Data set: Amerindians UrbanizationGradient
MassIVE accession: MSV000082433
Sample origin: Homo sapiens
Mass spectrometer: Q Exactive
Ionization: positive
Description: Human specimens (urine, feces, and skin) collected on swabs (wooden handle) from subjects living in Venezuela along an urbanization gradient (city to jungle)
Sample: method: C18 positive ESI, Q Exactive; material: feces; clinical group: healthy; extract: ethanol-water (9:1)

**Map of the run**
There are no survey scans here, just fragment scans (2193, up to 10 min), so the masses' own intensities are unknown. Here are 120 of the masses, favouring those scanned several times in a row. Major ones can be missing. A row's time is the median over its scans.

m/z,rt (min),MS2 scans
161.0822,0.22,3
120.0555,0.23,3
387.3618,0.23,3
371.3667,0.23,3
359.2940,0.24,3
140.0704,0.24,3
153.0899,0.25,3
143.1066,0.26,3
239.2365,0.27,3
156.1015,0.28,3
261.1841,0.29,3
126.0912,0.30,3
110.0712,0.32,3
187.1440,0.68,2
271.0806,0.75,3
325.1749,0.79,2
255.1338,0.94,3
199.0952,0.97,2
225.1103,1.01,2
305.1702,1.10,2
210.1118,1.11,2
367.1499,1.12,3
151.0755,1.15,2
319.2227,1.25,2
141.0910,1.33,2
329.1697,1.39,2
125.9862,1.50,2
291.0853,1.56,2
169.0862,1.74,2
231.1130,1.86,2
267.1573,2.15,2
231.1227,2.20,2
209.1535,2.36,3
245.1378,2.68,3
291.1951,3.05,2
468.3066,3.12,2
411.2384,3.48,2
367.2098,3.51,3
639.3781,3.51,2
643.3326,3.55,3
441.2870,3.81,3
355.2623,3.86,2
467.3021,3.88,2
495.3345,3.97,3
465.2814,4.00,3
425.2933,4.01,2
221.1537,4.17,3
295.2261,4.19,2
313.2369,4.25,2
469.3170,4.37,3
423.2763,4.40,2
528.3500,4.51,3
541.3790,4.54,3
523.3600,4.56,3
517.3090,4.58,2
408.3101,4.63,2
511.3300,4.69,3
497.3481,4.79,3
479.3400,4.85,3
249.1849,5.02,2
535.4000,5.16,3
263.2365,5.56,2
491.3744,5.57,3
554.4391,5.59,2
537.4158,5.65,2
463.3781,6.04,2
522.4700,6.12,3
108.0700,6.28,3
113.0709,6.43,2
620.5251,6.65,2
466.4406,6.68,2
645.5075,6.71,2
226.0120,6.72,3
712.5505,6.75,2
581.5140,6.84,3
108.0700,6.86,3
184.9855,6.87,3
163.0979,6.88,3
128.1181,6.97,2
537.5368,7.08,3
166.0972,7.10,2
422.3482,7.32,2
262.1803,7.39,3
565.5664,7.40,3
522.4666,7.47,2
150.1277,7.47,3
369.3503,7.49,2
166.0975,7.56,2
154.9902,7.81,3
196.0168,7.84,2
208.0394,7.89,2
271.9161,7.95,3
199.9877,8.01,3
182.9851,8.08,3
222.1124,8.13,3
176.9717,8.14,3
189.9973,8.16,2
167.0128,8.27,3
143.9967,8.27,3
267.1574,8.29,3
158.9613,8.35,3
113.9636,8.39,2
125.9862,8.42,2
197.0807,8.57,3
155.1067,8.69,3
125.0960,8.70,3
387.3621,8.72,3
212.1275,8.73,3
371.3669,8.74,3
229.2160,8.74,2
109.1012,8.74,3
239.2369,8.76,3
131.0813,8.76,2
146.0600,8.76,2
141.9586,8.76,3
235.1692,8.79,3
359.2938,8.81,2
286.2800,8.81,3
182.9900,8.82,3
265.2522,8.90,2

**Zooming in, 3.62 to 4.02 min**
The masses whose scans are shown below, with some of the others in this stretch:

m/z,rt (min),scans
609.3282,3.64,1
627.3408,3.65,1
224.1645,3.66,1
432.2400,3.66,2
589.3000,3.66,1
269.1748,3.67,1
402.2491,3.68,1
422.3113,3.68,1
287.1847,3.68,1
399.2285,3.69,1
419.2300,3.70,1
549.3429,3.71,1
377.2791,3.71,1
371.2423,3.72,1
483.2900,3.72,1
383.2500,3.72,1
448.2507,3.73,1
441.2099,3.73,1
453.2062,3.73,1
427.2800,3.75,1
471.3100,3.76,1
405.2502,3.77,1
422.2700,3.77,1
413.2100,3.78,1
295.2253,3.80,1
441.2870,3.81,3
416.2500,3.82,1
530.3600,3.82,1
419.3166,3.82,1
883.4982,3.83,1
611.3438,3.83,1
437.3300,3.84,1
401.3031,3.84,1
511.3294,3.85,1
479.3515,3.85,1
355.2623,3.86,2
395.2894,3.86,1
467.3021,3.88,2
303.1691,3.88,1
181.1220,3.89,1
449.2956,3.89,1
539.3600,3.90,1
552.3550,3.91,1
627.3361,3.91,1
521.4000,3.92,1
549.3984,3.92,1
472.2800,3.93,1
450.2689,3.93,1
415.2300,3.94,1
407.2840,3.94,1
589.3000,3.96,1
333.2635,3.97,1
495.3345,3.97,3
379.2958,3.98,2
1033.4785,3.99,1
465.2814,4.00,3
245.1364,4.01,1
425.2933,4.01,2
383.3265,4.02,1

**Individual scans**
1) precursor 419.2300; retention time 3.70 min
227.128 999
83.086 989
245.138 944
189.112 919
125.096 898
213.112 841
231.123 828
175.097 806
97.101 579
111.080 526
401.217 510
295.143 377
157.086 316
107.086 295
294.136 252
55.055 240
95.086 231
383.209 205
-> Best ion formula, uncertain: C20H35O9+.
Peak assignments:
- 401.217 C20H33O8+ loss of H2O
- 383.209 C20H31O7+ loss of 2 H2O
- 245.138 C12H21O5+
- 231.123 C11H19O5+
- 227.128 C12H19O4+
- 213.112 C11H17O4+
- 189.112 C9H17O4+
- 175.097 C8H15O4+
- 157.086 C8H13O3+
- 125.096 C8H13O+
- 111.080 C7H11O+
- 107.086 C8H11+
- 97.101 C7H13+
- 95.086 C7H11+
- 83.086 C6H11+
- 55.055 C4H7+

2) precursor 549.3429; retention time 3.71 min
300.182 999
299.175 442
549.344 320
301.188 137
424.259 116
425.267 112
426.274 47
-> Best ion formula, uncertain: C32H45N4O4+. Another ion of the same compound would help confirm this.
Peak assignments:
- 549.344 precursor
- 426.274 C25H36N3O3+
- 425.267 C27H37O4+
- 424.259 C25H34N3O3+
- 300.182 C18H24N2O2+•
- 299.175 C18H23N2O2+

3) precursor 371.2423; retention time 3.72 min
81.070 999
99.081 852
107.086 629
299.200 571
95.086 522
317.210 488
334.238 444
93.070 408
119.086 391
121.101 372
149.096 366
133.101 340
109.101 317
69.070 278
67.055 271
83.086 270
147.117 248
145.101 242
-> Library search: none. No formula scored well. Mass differences fit 3 H2O to 317.210. By mass alone: 147.117 C11H15+, 145.101 C11H13+, 119.086 C9H11+, 109.101 C8H13+, 107.086 C8H11+, 95.086 C7H11+, 93.070 C7H9+, 83.086 C6H11+, 81.070 C6H9+, 69.070 C5H9+, 67.055 C5H7+.

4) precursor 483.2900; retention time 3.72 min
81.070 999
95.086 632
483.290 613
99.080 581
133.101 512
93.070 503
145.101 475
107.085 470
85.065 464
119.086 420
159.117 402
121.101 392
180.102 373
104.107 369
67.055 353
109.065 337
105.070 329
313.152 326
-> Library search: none. Ranked ion formulas (unconfirmed): C21H43N2O10+, score 0.13. By mass alone: 159.117 C12H15+, 145.101 C11H13+, 119.086 C9H11+, 107.085 C8H11+, 105.070 C8H9+, 104.107 C5H14NO+, 95.086 C7H11+, 93.070 C7H9+, 81.070 C6H9+, 67.055 C5H7+. Possible markers: 104.107 (choline).

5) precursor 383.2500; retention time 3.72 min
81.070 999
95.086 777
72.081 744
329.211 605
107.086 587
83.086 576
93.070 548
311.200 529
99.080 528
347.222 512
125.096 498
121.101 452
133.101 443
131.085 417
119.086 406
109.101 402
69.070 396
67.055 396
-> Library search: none. No formula scored well. By mass alone: 131.085 C10H11+, 119.086 C9H11+, 109.101 C8H13+, 107.086 C8H11+, 95.086 C7H11+, 93.070 C7H9+, 83.086 C6H11+, 81.070 C6H9+, 72.081 C4H10N+, 69.070 C5H9+, 67.055 C5H7+.

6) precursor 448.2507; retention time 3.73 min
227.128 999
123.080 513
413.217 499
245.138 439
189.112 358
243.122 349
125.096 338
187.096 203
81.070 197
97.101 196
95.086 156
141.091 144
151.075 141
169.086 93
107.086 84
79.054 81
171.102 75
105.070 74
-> Best ion formula, uncertain: C21H38NO9+.
Peak assignments:
- 413.217 C21H33O8+ loss of H2O + NH3
- 245.138 C12H21O5+
- 243.122 C12H19O5+
- 227.128 C12H19O4+
- 189.112 C9H17O4+
- 187.096 C9H15O4+
- 171.102 C9H15O3+
- 169.086 C9H13O3+
- 151.075 C9H11O2+
- 141.091 C8H13O2+
- 125.096 C8H13O+
- 123.080 C8H11O+
- 107.086 C8H11+
- 105.070 C8H9+
- 97.101 C7H13+
- 95.086 C7H11+
- 81.070 C6H9+
- 79.054 C6H7+

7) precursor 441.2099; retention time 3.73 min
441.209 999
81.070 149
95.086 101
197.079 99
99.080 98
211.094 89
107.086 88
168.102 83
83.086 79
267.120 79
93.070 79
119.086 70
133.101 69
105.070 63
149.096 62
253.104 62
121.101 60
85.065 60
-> Best ion formula, uncertain: C20H34NaO9+.
Peak assignments:
- 441.209 precursor
- 267.120 C12H20NaO5+
- 253.104 C11H18NaO5+
- 211.094 C9H16NaO4+
- 197.079 C8H14NaO4+
- 149.096 C10H13O+
- 119.086 C9H11+
- 107.086 C8H11+
- 105.070 C8H9+
- 99.080 C6H11O+
- 95.086 C7H11+
- 93.070 C7H9+
- 85.065 C5H9O+
- 83.086 C6H11+
- 81.070 C6H9+

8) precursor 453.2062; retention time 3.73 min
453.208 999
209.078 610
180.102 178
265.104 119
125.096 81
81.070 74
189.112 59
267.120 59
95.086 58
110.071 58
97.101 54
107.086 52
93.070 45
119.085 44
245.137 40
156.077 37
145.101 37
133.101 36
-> C21H34NaO9+; most likely C21H34O9 as [M+Na]+. No structure assigned.
Peak assignments:
- 453.208 precursor
- 267.120 C12H20NaO5+
- 265.104 C12H18NaO5+
- 245.137 C10H22NaO5+
- 209.078 C9H14NaO4+
- 189.112 C9H17O4+
- 145.101 C11H13+
- 125.096 C8H13O+
- 119.085 C9H11+
- 107.086 C8H11+
- 97.101 C7H13+
- 95.086 C7H11+
- 93.070 C7H9+
- 81.070 C6H9+

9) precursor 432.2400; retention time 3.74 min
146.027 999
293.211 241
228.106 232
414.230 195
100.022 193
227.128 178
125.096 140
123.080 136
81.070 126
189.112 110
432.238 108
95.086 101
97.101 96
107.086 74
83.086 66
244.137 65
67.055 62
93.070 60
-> C21H38NO6S+; most likely C21H37NO6S as [M+H]+. No structure assigned. This scan alone may not settle the call.
Peak assignments:
- 432.238 precursor
- 414.230 C21H36NO5S+ loss of H2O
- 293.211 C18H29O3+
- 244.137 C12H22NO2S+
- 228.106 C11H18NO2S+
- 227.128 C12H19O4+
- 189.112 C9H17O4+
- 146.027 C5H8NO2S+
- 125.096 C8H13O+
- 123.080 C8H11O+
- 107.086 C8H11+
- 100.022 C4H6NS+
- 97.101 C7H13+
- 95.086 C7H11+
- 93.070 C7H9+
- 83.086 C6H11+
- 81.070 C6H9+
- 67.055 C5H7+

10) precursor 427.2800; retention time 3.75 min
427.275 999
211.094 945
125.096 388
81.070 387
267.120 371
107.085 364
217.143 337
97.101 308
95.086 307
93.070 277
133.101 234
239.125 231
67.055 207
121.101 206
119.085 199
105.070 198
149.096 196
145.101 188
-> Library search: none. No formula scored well. By mass alone: 145.101 C11H13+, 119.085 C9H11+, 107.085 C8H11+, 105.070 C8H9+, 97.101 C7H13+, 95.086 C7H11+, 93.070 C7H9+, 81.070 C6H9+, 67.055 C5H7+.

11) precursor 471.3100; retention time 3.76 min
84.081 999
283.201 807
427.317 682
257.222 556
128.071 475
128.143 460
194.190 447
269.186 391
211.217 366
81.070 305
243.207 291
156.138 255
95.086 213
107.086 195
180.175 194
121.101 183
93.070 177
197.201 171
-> Best ion formula, uncertain: C24H43N2O7+. This scan alone may not settle the call.
Peak assignments:
- 427.317 C23H43N2O5+ loss of CO2
- 283.201 C15H27N2O3+
- 269.186 C14H25N2O3+
- 257.222 C14H29N2O2+
- 243.207 C13H27N2O2+
- 211.217 C13H27N2+
- 197.201 C12H25N2+
- 194.190 C13H24N+
- 180.175 C12H22N+
- 156.138 C9H18NO+
- 128.143 C8H18N+
- 128.071 C6H10NO2+
- 107.086 C8H11+
- 95.086 C7H11+
- 93.070 C7H9+
- 84.081 C5H10N+
- 81.070 C6H9+

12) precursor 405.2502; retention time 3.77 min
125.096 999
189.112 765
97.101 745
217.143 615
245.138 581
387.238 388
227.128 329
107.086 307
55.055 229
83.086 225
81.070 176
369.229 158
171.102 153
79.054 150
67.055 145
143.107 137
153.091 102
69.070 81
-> Best ion formula, uncertain: C20H37O8+.
Peak assignments:
- 387.238 C20H35O7+ loss of H2O
- 369.229 C20H33O6+ loss of 2 H2O
- 245.138 C12H21O5+
- 227.128 C12H19O4+
- 217.143 C11H21O4+
- 189.112 C9H17O4+
- 171.102 C9H15O3+
- 153.091 C9H13O2+
- 143.107 C8H15O2+
- 125.096 C8H13O+
- 107.086 C8H11+
- 97.101 C7H13+
- 83.086 C6H11+
- 81.070 C6H9+
- 79.054 C6H7+
- 69.070 C5H9+
- 67.055 C5H7+
- 55.055 C4H7+

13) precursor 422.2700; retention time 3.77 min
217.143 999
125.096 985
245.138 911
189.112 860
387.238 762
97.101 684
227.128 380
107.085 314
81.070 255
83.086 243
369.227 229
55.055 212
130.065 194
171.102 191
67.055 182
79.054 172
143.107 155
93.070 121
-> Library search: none. No formula scored well. By mass alone: 130.065 C9H8N+, 107.085 C8H11+, 97.101 C7H13+, 93.070 C7H9+, 83.086 C6H11+, 81.070 C6H9+, 79.054 C6H7+, 67.055 C5H7+, 55.055 C4H7+. Possible markers: 130.065 (indole methylene).

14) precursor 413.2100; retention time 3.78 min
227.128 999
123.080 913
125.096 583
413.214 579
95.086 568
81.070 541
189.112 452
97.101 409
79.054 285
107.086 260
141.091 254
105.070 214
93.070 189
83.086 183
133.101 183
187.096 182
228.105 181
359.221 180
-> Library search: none. Ranked ion formulas (unconfirmed): C20H33N2O5S+, score 0.21. By mass alone: 107.086 C8H11+, 105.070 C8H9+, 97.101 C7H13+, 95.086 C7H11+, 93.070 C7H9+, 83.086 C6H11+, 81.070 C6H9+, 79.054 C6H7+.

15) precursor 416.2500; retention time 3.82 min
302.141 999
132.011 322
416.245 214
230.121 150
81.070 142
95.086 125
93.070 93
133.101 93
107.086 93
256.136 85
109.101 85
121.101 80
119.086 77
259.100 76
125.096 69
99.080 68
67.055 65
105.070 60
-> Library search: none. No formula scored well. By mass alone: 119.086 C9H11+, 109.101 C8H13+, 107.086 C8H11+, 105.070 C8H9+, 95.086 C7H11+, 93.070 C7H9+, 81.070 C6H9+, 67.055 C5H7+.

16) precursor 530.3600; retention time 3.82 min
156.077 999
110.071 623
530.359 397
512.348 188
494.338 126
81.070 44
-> [M+H]+ of C30H47N3O5; probably His-CDCA, CC(CCC(=O)NC(Cc1cnc[nH]1)C(=O)O)C1CCC2C3C(O)CC4CC(O)CCC4(C)C3CCC12C or a near isomer. Class: Steroids and steroid derivatives.
Peak assignments:
- 530.359 precursor
- 512.348 C30H46N3O4+ loss of H2O
- 494.338 C30H44N3O3+ loss of 2 H2O
- 156.077 C6H10N3O2+
- 110.071 C5H8N3+
- 81.070 C6H9+

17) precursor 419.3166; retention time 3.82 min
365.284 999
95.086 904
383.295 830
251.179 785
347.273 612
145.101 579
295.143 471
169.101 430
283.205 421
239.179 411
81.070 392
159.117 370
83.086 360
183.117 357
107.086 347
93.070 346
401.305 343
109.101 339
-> Composition C26H43O4+; not identified further. This scan alone may not settle the call.
Peak assignments:
- 401.305 C26H41O3+ loss of H2O
- 383.295 C26H39O2+ loss of 2 H2O
- 365.284 C26H37O+ loss of 3 H2O
- 347.273 C26H35+
- 183.117 C14H15+
- 169.101 C13H13+
- 159.117 C12H15+
- 145.101 C11H13+
- 109.101 C8H13+
- 107.086 C8H11+
- 95.086 C7H11+
- 93.070 C7H9+
- 83.086 C6H11+
- 81.070 C6H9+

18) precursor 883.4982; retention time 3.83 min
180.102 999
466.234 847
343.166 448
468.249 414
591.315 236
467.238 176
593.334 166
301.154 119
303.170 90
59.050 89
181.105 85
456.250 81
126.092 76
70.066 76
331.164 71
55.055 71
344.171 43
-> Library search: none. No formula scored well. By mass alone: 70.066 C4H8N+, 59.050 C3H7O+, 55.055 C4H7+.

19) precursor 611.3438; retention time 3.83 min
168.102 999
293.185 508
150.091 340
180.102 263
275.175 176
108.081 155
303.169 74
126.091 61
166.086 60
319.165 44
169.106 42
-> Best ion formula, uncertain: C33H47N4O7+. Class: Tetrapyrroles and derivatives.
Peak assignments:
- 319.165 C17H23N2O4+
- 303.169 C17H23N2O3+
- 293.185 C16H25N2O3+
- 275.175 C16H23N2O2+
- 180.102 C10H14NO2+
- 168.102 C9H14NO2+
- 166.086 C9H12NO2+
- 150.091 C9H12NO+
- 126.091 C7H12NO+
- 108.081 C7H10N+

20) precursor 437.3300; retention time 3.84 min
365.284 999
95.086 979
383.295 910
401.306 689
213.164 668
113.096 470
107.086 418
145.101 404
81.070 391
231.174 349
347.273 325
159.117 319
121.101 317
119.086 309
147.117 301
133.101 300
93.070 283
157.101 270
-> C26H45O5+; most likely C26H44O5 as [M+H]+. No structure assigned. Class: Steroids and steroid derivatives.
Peak assignments:
- 401.306 C26H41O3+ loss of 2 H2O
- 383.295 C26H39O2+ loss of 3 H2O
- 365.284 C26H37O+
- 347.273 C26H35+
- 231.174 C16H23O+
- 213.164 C16H21+
- 159.117 C12H15+
- 157.101 C12H13+
- 147.117 C11H15+
- 145.101 C11H13+
- 119.086 C9H11+
- 113.096 C7H13O+
- 107.086 C8H11+
- 95.086 C7H11+
- 93.070 C7H9+
- 81.070 C6H9+

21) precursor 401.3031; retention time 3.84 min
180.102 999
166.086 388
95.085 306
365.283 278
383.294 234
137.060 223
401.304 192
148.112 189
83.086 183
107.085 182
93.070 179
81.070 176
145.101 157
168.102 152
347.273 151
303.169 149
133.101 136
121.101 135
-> C26H41O3+; most likely C26H40O3 as [M+H]+. No structure assigned.
Possible structures for C26H40O3 [M+H]+ (probability):
- 0.40 Inecalcitol, CC(CC#CC(C)(C)O)C1CCC2C(=CC=C3CC(O)CC(O)C3)CCCC21C
- 0.60 something else
Peak assignments:
- 401.304 precursor
- 383.294 C26H39O2+ loss of H2O
- 365.283 C26H37O+ loss of 2 H2O
- 347.273 C26H35+ loss of 3 H2O
- 145.101 C11H13+
- 137.060 C8H9O2+
- 107.085 C8H11+
- 95.085 C7H11+
- 93.070 C7H9+
- 83.086 C6H11+
- 81.070 C6H9+

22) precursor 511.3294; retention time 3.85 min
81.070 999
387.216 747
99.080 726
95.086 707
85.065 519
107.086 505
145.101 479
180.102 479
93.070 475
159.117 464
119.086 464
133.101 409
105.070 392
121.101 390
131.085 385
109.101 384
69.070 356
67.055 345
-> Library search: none. No formula scored well. By mass alone: 159.117 C12H15+, 145.101 C11H13+, 131.085 C10H11+, 119.086 C9H11+, 109.101 C8H13+, 107.086 C8H11+, 105.070 C8H9+, 95.086 C7H11+, 93.070 C7H9+, 81.070 C6H9+, 69.070 C5H9+, 67.055 C5H7+.

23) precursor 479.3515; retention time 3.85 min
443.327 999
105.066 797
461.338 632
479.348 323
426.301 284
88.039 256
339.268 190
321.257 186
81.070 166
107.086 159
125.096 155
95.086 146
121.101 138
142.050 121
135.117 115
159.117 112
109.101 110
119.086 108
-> C27H47N2O5+; most likely C27H46N2O5 as [M+H]+. No structure assigned. Class: Steroids and steroid derivatives.
Peak assignments:
- 479.348 precursor
- 461.338 C27H45N2O4+ loss of H2O
- 443.327 C27H43N2O3+ loss of 2 H2O
- 426.301 C27H40NO3+ loss of 2 H2O + NH3
- 339.268 C24H35O+
- 321.257 C24H33+
- 159.117 C12H15+
- 142.050 C6H8NO3+
- 125.096 C8H13O+
- 119.086 C9H11+
- 109.101 C8H13+
- 107.086 C8H11+
- 105.066 C3H9N2O2+
- 95.086 C7H11+
- 88.039 C3H6NO2+
- 81.070 C6H9+

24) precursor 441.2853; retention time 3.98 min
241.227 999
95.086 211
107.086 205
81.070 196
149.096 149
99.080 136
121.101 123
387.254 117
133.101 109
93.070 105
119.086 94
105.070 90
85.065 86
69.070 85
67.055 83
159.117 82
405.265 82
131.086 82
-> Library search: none. No formula scored well. Mass differences fit 3 H2O to 387.254. By mass alone: 159.117 C12H15+, 131.086 C10H11+, 119.086 C9H11+, 107.086 C8H11+, 105.070 C8H9+, 95.086 C7H11+, 93.070 C7H9+, 81.070 C6H9+, 69.070 C5H9+, 67.055 C5H7+.

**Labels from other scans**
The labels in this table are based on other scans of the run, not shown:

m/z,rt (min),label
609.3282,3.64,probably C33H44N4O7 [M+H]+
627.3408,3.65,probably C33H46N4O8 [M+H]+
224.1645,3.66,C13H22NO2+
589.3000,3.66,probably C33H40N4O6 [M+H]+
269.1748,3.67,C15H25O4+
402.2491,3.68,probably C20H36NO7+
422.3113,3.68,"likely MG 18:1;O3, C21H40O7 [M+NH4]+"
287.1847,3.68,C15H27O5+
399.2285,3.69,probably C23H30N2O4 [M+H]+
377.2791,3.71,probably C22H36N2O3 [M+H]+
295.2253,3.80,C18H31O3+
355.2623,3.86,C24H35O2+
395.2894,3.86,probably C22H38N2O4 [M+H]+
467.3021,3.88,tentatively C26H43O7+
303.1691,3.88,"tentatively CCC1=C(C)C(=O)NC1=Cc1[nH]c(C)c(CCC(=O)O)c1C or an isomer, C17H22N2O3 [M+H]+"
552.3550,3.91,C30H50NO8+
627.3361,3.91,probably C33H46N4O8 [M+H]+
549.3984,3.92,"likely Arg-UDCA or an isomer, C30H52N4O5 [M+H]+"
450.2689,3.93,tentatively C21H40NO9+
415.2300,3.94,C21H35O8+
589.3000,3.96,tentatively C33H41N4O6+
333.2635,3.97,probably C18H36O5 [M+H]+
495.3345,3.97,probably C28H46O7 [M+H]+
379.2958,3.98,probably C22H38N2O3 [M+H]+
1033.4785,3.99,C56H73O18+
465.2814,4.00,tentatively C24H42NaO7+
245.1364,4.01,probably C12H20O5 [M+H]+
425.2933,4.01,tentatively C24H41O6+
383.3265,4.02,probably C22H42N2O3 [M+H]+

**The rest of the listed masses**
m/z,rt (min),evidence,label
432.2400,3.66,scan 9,probably C21H37NO6S [M+H]+
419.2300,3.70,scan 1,tentatively C20H35O9+
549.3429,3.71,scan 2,tentatively C32H45N4O4+
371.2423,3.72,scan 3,no label
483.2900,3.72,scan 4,no label
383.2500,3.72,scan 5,no label
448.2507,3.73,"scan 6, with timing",probably [M+NH4]+ of the molecule that gives 453.2062 (C21H34O9)
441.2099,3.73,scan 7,tentatively C20H34NaO9+
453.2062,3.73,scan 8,probably C21H34O9 [M+Na]+
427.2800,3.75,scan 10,no label
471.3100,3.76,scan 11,tentatively C24H43N2O7+
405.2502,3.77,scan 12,tentatively C20H37O8+
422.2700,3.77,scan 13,no label
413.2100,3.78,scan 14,no label
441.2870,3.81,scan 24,no label
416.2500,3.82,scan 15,no label
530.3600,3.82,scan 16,"likely His-CDCA or an isomer, C30H47N3O5 [M+H]+"
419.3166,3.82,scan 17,probably C26H43O4+
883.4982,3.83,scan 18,no label
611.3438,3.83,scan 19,tentatively C33H47N4O7+
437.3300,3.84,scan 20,probably C26H44O5 [M+H]+
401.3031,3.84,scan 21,probably C26H40O3 [M+H]+
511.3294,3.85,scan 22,no label
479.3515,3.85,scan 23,probably C27H46N2O5 [M+H]+
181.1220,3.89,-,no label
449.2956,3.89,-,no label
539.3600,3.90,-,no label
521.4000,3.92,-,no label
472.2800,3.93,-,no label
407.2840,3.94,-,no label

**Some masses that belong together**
- At 3.73 min, 2 masses probably come from one molecule, C21H34O9: 453.2062 [M+Na]+ and 448.2507 [M+NH4]+.